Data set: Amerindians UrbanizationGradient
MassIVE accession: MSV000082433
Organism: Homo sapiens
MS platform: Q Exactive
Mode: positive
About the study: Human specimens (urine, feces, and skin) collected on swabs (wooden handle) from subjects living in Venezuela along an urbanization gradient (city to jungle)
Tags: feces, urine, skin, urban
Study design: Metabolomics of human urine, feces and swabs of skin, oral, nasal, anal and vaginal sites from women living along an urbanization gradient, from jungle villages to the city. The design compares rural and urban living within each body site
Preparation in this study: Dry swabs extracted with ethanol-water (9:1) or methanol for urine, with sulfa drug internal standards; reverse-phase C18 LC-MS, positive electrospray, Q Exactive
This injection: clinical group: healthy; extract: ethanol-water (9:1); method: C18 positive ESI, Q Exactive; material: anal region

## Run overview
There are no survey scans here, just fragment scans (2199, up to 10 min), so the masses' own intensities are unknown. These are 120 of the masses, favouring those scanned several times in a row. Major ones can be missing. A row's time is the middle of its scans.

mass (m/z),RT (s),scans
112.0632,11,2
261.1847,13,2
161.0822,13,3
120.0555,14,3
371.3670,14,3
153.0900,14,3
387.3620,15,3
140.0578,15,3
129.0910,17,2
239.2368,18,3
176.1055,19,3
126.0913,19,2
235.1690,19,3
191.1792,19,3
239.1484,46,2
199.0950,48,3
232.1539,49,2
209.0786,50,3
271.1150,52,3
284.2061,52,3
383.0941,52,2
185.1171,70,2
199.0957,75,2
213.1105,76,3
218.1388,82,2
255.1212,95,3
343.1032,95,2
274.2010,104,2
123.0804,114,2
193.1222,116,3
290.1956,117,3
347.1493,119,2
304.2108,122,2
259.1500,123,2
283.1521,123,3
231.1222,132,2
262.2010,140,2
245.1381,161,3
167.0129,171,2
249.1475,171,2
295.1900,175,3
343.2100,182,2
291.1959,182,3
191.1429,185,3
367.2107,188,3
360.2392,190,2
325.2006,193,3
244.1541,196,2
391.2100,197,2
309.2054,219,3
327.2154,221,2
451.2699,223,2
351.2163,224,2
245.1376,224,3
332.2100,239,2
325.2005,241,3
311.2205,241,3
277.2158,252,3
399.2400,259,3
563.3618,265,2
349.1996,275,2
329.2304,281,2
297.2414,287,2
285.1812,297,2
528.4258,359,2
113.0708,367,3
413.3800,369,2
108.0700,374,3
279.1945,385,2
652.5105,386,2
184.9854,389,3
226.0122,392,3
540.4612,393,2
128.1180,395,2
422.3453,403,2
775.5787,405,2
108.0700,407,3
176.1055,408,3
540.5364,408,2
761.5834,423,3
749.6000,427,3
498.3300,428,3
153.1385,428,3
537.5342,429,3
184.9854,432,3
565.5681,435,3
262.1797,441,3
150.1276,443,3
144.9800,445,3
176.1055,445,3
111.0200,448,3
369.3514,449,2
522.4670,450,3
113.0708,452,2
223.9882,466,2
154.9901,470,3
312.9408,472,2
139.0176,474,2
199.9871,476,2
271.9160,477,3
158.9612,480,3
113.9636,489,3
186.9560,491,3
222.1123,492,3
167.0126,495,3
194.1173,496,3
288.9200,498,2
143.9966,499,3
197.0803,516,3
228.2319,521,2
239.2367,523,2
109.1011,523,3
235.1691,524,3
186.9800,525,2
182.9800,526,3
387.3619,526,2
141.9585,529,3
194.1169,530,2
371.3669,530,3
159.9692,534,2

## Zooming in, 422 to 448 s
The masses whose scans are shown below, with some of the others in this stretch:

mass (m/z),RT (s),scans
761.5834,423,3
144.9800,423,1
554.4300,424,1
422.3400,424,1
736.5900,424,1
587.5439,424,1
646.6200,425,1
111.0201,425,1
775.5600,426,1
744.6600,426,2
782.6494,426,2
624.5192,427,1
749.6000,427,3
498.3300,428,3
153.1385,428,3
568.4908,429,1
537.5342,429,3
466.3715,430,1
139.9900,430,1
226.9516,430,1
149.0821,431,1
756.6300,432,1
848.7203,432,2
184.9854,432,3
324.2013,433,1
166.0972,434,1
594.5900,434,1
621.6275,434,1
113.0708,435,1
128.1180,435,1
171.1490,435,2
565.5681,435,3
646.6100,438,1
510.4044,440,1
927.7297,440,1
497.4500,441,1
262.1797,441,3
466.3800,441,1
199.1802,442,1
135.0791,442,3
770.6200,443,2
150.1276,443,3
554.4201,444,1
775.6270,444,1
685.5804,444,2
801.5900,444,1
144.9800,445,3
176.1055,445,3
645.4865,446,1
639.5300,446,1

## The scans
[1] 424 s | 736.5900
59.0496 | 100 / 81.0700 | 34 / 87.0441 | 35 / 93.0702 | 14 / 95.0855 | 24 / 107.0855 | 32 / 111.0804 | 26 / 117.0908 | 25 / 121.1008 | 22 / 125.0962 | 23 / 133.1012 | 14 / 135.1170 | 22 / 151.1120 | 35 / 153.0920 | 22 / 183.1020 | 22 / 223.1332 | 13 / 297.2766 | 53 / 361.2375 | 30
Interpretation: Best ion formula, uncertain: C40H82NO10+. This scan alone may not settle the call.
Structure candidates for C40H78O10 [M+NH4]+, most likely first:
CCCCCCCCCCCCCC(=O)OCCOCCOCCOCCOCCOCCOCCOC(=O)CCCCCCCCCCC (in silico), p=12%
none of these, p=88%

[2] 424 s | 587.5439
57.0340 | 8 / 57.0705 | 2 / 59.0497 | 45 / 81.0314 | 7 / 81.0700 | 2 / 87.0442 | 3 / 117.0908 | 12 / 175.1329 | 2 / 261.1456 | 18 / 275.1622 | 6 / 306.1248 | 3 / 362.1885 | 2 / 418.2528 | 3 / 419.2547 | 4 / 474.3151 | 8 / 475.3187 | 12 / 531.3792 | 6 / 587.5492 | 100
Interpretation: Low-mass fragments fit 87.0442 C4H7O2+, 59.0497 C3H7O+, 57.0705 C4H9+, 57.0340 C3H5O+. No confident formula. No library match.

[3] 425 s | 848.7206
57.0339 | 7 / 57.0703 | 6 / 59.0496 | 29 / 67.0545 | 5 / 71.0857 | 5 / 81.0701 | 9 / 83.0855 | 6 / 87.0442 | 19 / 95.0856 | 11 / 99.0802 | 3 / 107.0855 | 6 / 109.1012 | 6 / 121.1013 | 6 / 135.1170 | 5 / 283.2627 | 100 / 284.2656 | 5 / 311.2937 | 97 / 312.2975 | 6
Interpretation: Low-mass fragments fit 95.0856 C7H11+, 87.0442 C4H7O2+, 81.0701 C6H9+, 59.0496 C3H7O+, 57.0339 C3H5O+. No confident formula. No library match.

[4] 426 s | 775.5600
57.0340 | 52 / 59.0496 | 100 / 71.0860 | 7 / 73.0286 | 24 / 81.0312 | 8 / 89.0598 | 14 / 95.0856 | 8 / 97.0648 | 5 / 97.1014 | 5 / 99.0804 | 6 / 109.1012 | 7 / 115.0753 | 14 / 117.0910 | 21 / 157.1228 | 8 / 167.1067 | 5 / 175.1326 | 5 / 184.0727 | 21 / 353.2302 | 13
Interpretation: Low-mass fragments fit 95.0856 C7H11+, 89.0598 C4H9O2+, 73.0286 C3H5O2+, 59.0496 C3H7O+, 57.0340 C3H5O+. No confident formula. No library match.

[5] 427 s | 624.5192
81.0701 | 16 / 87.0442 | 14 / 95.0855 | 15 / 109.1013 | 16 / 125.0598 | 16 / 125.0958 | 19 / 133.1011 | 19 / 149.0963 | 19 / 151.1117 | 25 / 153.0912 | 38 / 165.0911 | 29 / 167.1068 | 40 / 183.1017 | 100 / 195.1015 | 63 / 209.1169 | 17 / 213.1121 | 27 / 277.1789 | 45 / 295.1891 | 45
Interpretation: Fragments: 195.1015 C11H15O3+, 183.1017 C10H15O3+. Best ion formula, uncertain: C37H70NO6+.

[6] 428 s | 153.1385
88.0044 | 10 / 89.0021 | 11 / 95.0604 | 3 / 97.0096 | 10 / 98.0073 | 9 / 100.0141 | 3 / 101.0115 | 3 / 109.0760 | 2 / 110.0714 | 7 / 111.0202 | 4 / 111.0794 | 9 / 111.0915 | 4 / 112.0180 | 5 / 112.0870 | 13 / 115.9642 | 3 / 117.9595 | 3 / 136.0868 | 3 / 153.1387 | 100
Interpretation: Neutral losses: C3H6 to 111.0915. Ion formula C9H17N2+; adduct and structure open. Another ion of the same compound would help confirm this.

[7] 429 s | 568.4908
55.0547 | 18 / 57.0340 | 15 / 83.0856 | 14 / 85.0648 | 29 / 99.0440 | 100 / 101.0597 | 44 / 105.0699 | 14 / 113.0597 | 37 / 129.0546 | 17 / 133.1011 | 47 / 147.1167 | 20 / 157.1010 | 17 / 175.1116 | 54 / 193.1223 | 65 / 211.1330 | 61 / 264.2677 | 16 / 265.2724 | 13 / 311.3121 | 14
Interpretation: Ion C34H66NO5+, likely [M+H]+ of C34H65NO5; structure open. This scan alone may not settle the call.
Structure candidates for C34H65NO5 [M+H]+, most likely first:
CC(C)CCCCCCCCCCCC(=O)OC(CCCCCCCCCCCC(C)C)CC(=O)NCC(=O)O, p=39%
none of these, p=61%

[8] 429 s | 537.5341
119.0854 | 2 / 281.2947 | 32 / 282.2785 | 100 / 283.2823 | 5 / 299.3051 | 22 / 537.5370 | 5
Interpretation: Likely N-[2-(hexadecanoylamino)ethyl]hexadecanamide, CCCCCCCCCCCCCCCC(=O)NCCNC(=O)CCCCCCCCCCCCCCC or a close isomer (C34H68N2O2, [M+H]+).

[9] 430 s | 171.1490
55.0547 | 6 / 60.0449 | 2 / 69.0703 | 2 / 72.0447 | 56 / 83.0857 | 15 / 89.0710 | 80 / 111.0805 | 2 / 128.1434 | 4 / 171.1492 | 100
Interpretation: Assigned ions: 89.0710 C3H9N2O+, 72.0447 C3H6NO+. Ion C9H19N2O+, likely [M+H]+ of C9H18N2O; structure open.
Structure candidates for C9H18N2O [M+H]+, most likely first:
3-Cyclohexyl-1,1-dimethylurea, CN(C)C(=O)NC1CCCCC1, p=28%
none of these, p=72%

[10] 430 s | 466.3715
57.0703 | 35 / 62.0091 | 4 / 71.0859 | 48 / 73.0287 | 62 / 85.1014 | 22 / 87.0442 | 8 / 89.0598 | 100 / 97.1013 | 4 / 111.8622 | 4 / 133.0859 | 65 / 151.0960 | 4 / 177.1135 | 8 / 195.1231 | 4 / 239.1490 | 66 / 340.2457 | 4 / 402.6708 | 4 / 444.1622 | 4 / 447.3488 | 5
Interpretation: Best ion formula, uncertain: C24H52NO7+. This scan alone may not settle the call.
Structure candidates for C24H48O7 [M+NH4]+, most likely first:
CCCCCCCCCCCCCC(=O)OCCOCCOCCOCCOCCO, p=4%
CCCCCCCCCCCCCOCCOCCOCCOCCOCCOC=O (in silico), p=4%
CCCCCCCCCCCCOCCOCCOCCOCCOCCOC(C)=O, p=3%
none of these, p=89%

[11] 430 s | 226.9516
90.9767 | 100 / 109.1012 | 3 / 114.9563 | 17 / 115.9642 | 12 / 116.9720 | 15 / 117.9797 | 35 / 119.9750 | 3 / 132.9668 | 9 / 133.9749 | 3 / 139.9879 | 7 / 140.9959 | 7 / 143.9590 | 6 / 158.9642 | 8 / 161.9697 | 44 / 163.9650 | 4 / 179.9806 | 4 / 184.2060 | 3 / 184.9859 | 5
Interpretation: Likely salt cluster ion.

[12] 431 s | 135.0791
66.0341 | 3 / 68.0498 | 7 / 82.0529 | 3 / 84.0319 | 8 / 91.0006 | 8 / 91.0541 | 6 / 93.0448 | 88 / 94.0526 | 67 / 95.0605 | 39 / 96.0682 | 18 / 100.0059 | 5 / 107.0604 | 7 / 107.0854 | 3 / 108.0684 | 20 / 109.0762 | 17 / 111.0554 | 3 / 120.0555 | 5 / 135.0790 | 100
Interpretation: Neutral losses: HCN to 108.0684. Low-mass fragments fit 107.0604 C6H7N2+, 95.0605 C5H7N2+, 93.0448 C5H5N2+, 91.0541 C7H7+, 68.0498 C4H6N+. No confident formula. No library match.

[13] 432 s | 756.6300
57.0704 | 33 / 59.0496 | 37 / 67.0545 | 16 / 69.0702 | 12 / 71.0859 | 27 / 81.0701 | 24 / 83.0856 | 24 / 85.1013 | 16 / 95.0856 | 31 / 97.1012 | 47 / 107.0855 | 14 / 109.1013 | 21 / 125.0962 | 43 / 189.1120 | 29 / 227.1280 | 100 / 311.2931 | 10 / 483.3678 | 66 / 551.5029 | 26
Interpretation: Ion C44H86NO8+, likely [M+NH4]+ of C44H82O8; structure open.
Structure candidates for C44H82O8 [M+NH4]+, most likely first:
CCCCCCCCCCCCCCCC(=O)OCC(COC(=O)CCCCCCCCCCCCCCC)OC(=O)CC(C)CCC(C)C(=O)O, p=5%
none of these, p=95%

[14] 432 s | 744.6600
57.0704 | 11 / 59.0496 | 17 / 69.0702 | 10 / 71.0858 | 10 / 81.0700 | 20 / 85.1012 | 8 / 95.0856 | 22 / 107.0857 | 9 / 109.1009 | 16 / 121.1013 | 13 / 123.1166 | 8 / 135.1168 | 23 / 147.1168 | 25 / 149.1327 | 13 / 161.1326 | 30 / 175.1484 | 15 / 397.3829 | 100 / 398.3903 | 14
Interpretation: Low-mass fragments fit 161.1326 C12H17+, 147.1168 C11H15+, 135.1168 C10H15+, 95.0856 C7H11+, 81.0700 C6H9+. No confident formula. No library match.

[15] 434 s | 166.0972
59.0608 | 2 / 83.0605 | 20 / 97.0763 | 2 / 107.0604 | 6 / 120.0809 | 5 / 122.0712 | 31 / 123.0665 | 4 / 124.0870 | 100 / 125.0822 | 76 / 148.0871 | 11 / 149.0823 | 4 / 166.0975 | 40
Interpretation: Neutral losses: H2O to 148.0871, C2H2O to 124.0870. Fragment formulas: 148.0871 C8H10N3+, 124.0870 C6H10N3+, 122.0712 C6H8N3+, 107.0604 C6H7N2+, 83.0605 C4H7N2+. Ion C8H12N3O+, likely [M+H]+ of C8H11N3O; structure open.
Structure candidates for C8H11N3O [M+H]+, most likely first:
N-(2,5-dimethylpyrimidin-4-yl)acetamide, CC(=O)Nc1nc(C)ncc1C (in silico), p=9%
CC(=O)Nc1cnc(C)nc1C (in silico), p=4%
CC(=O)Nc1nc(C)cnc1C (in silico), p=4%
none of these, p=83%

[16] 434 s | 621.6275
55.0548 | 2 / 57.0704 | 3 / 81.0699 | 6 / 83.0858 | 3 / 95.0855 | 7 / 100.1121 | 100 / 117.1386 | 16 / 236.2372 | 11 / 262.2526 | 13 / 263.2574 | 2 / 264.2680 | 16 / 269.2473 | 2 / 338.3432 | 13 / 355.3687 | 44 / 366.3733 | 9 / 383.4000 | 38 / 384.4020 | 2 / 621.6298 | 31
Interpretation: Fragment formulas: 383.4000 C24H51N2O+, 355.3687 C22H47N2O+, 264.2680 C18H34N+, 262.2526 C18H32N+, 117.1386 C6H17N2+, 100.1121 C6H14N+. Ion C40H81N2O2+, likely [M+H]+ of C40H80N2O2; structure open. Class: Fatty Acyls.
Structure candidates for C40H80N2O2 [M+H]+, most likely first:
CCCCCCCCCCCCCCCCCC(=O)NCCCCCCNC(=O)CCCCCCCCCCCCCCC (in silico), p=19%
N-[(5R)-5-(hexadecanoylamino)hexyl]octadecanamide, CCCCCCCCCCCCCCCCCC(=O)NCCCCC(C)NC(=O)CCCCCCCCCCCCCCC, p=7%
N-[(2R)-6-(hexadecanoylamino)hexan-2-yl]octadecanamide, CCCCCCCCCCCCCCCCCC(=O)NC(C)CCCCNC(=O)CCCCCCCCCCCCCCC, p=4%
none of these, p=70%

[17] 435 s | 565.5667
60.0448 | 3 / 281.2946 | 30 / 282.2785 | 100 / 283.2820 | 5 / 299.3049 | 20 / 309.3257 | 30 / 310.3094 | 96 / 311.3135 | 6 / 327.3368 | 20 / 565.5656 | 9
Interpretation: Fragments: 327.3368 C20H43N2O+, 310.3094 C20H40NO+, 309.3257 C20H41N2+, 299.3049 C18H39N2O+, 282.2785 C18H36NO+, 281.2946 C18H37N2+. Likely N-[2-(hexadecanoylamino)ethyl]octadecanamide, CCCCCCCCCCCCCCCCCC(=O)NCCNC(=O)CCCCCCCCCCCCCCC or a close isomer (C36H72N2O2, [M+H]+).

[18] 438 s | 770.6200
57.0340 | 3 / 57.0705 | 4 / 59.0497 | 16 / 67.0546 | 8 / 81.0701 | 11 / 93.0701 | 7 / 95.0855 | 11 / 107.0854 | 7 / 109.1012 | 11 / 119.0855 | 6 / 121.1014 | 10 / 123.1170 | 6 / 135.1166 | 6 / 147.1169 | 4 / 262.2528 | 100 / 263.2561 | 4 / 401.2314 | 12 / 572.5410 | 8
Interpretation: Fragment formulas: 262.2528 C18H32N+, 59.0497 C3H7O+. Ion C44H84NO9+, likely [M+H]+ of C44H83NO9; structure open.

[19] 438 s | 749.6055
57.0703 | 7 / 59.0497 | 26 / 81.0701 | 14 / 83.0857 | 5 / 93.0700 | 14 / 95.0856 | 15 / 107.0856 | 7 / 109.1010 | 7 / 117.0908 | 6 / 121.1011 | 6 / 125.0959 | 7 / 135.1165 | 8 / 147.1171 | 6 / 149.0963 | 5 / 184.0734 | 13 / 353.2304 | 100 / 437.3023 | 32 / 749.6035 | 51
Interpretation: Low-mass fragments fit 135.1165 C10H15+, 95.0856 C7H11+, 93.0700 C7H9+, 81.0701 C6H9+, 59.0497 C3H7O+. Tentative formulas, best first: C44H81N2O7+, score 0.11. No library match.

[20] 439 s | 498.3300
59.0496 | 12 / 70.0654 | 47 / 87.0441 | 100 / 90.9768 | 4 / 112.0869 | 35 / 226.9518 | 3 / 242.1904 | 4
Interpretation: Best ion formula, uncertain: C23H48NO10+. This scan alone may not settle the call.

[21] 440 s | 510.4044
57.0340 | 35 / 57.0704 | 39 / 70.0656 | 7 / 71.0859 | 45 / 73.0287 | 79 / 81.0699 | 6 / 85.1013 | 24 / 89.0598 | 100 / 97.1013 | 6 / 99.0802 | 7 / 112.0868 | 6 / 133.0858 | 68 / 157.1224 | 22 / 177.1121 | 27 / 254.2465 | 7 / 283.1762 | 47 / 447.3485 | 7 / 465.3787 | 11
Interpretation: Low-mass fragments fit 89.0598 C4H9O2+, 73.0287 C3H5O2+, 71.0859 C5H11+, 57.0704 C4H9+, 57.0340 C3H5O+. Commonly read as 89.0598 (polyethylene glycol unit), though other structures fit. No confident formula. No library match.

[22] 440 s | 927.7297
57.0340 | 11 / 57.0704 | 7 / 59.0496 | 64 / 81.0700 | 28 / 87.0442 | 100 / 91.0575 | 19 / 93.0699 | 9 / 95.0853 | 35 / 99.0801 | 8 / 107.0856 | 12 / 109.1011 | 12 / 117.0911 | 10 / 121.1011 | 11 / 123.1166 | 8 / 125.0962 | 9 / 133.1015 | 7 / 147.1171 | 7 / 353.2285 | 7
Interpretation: Peaks explained: 87.0442 C4H7O2+, 59.0496 C3H7O+. Best ion formula, uncertain: C57H99O9+.

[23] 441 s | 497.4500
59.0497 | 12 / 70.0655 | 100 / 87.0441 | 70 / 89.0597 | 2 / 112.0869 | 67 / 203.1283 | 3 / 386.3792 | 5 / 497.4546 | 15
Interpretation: Low-mass fragments fit 87.0441 C4H7O2+, 70.0655 C4H8N+, 59.0497 C3H7O+. Commonly read as 70.0655 (proline immonium), though other structures fit. No confident formula. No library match.

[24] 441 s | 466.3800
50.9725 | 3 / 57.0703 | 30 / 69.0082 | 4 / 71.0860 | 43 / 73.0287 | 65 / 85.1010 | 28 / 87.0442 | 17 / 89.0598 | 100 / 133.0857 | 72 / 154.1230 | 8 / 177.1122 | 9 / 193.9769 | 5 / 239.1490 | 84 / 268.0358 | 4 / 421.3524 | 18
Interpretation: Low-mass fragments fit 89.0598 C4H9O2+, 85.1010 C6H13+, 73.0287 C3H5O2+, 71.0860 C5H11+, 57.0703 C4H9+. Commonly read as 89.0598 (polyethylene glycol unit), though other structures fit. No confident formula. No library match.

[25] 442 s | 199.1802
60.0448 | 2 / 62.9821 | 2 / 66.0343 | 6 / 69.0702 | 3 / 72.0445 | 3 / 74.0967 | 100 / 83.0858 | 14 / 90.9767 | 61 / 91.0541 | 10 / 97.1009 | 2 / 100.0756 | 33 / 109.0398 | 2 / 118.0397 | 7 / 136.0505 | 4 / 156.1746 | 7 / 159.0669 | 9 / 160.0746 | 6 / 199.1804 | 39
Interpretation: Fragment formulas: 156.1746 C10H22N+, 100.0756 C5H10NO+, 91.0541 C7H7+, 83.0858 C6H11+, 74.0967 C4H12N+, 66.0343 C4H4N+. Ion C11H23N2O+, likely [M+H]+ of C11H22N2O; structure open.
Structure candidates for C11H22N2O [M+H]+, most likely first:
3-cyclohexyl-1,1-diethylurea, CCN(CC)C(=O)NC1CCCCC1, p=37%
none of these, p=63%

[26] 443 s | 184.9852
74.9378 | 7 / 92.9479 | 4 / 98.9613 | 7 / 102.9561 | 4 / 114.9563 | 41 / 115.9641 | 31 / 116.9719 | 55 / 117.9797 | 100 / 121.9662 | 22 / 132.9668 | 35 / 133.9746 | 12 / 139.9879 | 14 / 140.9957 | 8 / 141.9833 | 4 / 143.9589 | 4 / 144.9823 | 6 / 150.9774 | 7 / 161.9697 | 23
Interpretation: Likely inorganic or metal-containing ion.

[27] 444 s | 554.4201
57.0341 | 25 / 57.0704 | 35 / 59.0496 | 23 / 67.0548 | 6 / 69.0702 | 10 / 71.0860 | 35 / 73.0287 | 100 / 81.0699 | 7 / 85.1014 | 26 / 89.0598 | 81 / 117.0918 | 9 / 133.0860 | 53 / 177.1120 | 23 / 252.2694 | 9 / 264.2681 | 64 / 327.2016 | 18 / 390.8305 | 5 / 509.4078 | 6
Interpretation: Low-mass fragments fit 89.0598 C4H9O2+, 85.1014 C6H13+, 73.0287 C3H5O2+, 71.0860 C5H11+, 57.0704 C4H9+. Commonly read as 89.0598 (polyethylene glycol unit), though other structures fit. No confident formula. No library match.

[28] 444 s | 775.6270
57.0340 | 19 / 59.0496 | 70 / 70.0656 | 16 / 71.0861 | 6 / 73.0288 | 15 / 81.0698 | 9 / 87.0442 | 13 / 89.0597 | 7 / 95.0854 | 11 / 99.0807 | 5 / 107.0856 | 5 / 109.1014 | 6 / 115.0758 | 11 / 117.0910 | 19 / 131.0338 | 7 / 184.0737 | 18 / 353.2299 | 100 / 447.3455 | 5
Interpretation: Low-mass fragments fit 87.0442 C4H7O2+, 73.0288 C3H5O2+, 70.0656 C4H8N+, 59.0496 C3H7O+, 57.0340 C3H5O+. Commonly read as 70.0656 (proline immonium), though other structures fit. No confident formula. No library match.

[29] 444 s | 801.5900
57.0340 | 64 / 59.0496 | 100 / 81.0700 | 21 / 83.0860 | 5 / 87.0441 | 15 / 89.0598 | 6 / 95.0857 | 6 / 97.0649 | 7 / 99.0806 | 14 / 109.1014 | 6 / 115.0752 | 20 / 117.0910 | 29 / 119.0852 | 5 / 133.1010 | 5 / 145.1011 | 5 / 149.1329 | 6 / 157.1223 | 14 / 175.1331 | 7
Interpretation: Low-mass fragments fit 109.1014 C8H13+, 87.0441 C4H7O2+, 81.0700 C6H9+, 59.0496 C3H7O+, 57.0340 C3H5O+. No confident formula. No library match.

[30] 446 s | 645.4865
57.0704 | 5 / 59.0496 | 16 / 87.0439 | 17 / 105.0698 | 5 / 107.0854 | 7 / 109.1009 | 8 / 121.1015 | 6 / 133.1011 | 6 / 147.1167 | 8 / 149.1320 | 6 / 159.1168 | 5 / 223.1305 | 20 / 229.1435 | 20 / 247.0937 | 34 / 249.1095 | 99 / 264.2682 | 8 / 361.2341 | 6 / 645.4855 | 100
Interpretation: Low-mass fragments fit 147.1167 C11H15+, 109.1009 C8H13+, 107.0854 C8H11+, 87.0439 C4H7O2+, 59.0496 C3H7O+. No confident formula. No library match.

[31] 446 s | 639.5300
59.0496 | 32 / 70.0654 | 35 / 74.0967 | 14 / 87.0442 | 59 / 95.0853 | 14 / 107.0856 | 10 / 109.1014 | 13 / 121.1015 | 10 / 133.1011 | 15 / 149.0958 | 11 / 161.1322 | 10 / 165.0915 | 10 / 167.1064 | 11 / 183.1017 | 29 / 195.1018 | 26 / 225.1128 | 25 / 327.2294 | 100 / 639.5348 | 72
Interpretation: Low-mass fragments fit 95.0853 C7H11+, 87.0442 C4H7O2+, 74.0967 C4H12N+, 70.0654 C4H8N+, 59.0496 C3H7O+. Commonly read as 70.0654 (proline immonium), though other structures fit. Tentative formulas, best first: C37H71N2O6+, score 0.23. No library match.

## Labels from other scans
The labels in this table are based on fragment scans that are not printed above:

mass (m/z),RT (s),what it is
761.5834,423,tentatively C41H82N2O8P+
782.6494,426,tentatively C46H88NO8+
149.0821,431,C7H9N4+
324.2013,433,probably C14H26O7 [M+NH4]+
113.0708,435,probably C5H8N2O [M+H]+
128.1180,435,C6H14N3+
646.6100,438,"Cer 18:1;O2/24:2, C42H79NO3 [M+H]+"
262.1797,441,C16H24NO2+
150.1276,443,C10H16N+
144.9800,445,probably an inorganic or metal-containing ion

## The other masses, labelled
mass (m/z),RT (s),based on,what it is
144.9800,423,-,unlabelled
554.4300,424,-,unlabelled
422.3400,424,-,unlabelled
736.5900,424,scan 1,tentatively C40H82NO10+
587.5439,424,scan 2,unlabelled
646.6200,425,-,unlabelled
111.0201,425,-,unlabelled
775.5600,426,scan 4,unlabelled
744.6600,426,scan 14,unlabelled
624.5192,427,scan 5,tentatively C37H70NO6+
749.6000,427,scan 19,unlabelled
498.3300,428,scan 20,tentatively C23H48NO10+
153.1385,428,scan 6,probably C9H17N2+
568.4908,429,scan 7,probably C34H65NO5 [M+H]+
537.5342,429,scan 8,"likely N-[2-(hexadecanoylamino)ethyl]hexadecanamide or an isomer, C34H68N2O2 [M+H]+, usually a lab contaminant"
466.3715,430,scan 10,tentatively C24H52NO7+
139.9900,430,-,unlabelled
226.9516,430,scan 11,probably a salt cluster ion
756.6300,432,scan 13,probably C44H82O8 [M+NH4]+
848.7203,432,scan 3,unlabelled
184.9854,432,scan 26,probably an inorganic or metal-containing ion
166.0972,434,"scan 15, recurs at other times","probably C8H11N3O [M+H]+ (perhaps background, or a peak's tail)"
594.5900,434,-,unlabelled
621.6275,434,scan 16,probably C40H80N2O2 [M+H]+
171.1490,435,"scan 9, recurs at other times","probably C9H18N2O [M+H]+ (perhaps background, or a peak's tail)"
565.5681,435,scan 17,"likely N-[2-(hexadecanoylamino)ethyl]octadecanamide or an isomer, C36H72N2O2 [M+H]+, usually a lab contaminant"
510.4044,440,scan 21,unlabelled
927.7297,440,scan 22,tentatively C57H99O9+
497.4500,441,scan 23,unlabelled
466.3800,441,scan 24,unlabelled
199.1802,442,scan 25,probably C11H22N2O [M+H]+
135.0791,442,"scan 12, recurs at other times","unlabelled (perhaps background, or a peak's tail)"
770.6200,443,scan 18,probably C44H83NO9 [M+H]+
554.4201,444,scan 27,unlabelled
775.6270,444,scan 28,unlabelled
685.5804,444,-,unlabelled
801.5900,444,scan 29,unlabelled
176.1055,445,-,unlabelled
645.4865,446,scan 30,unlabelled
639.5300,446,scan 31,unlabelled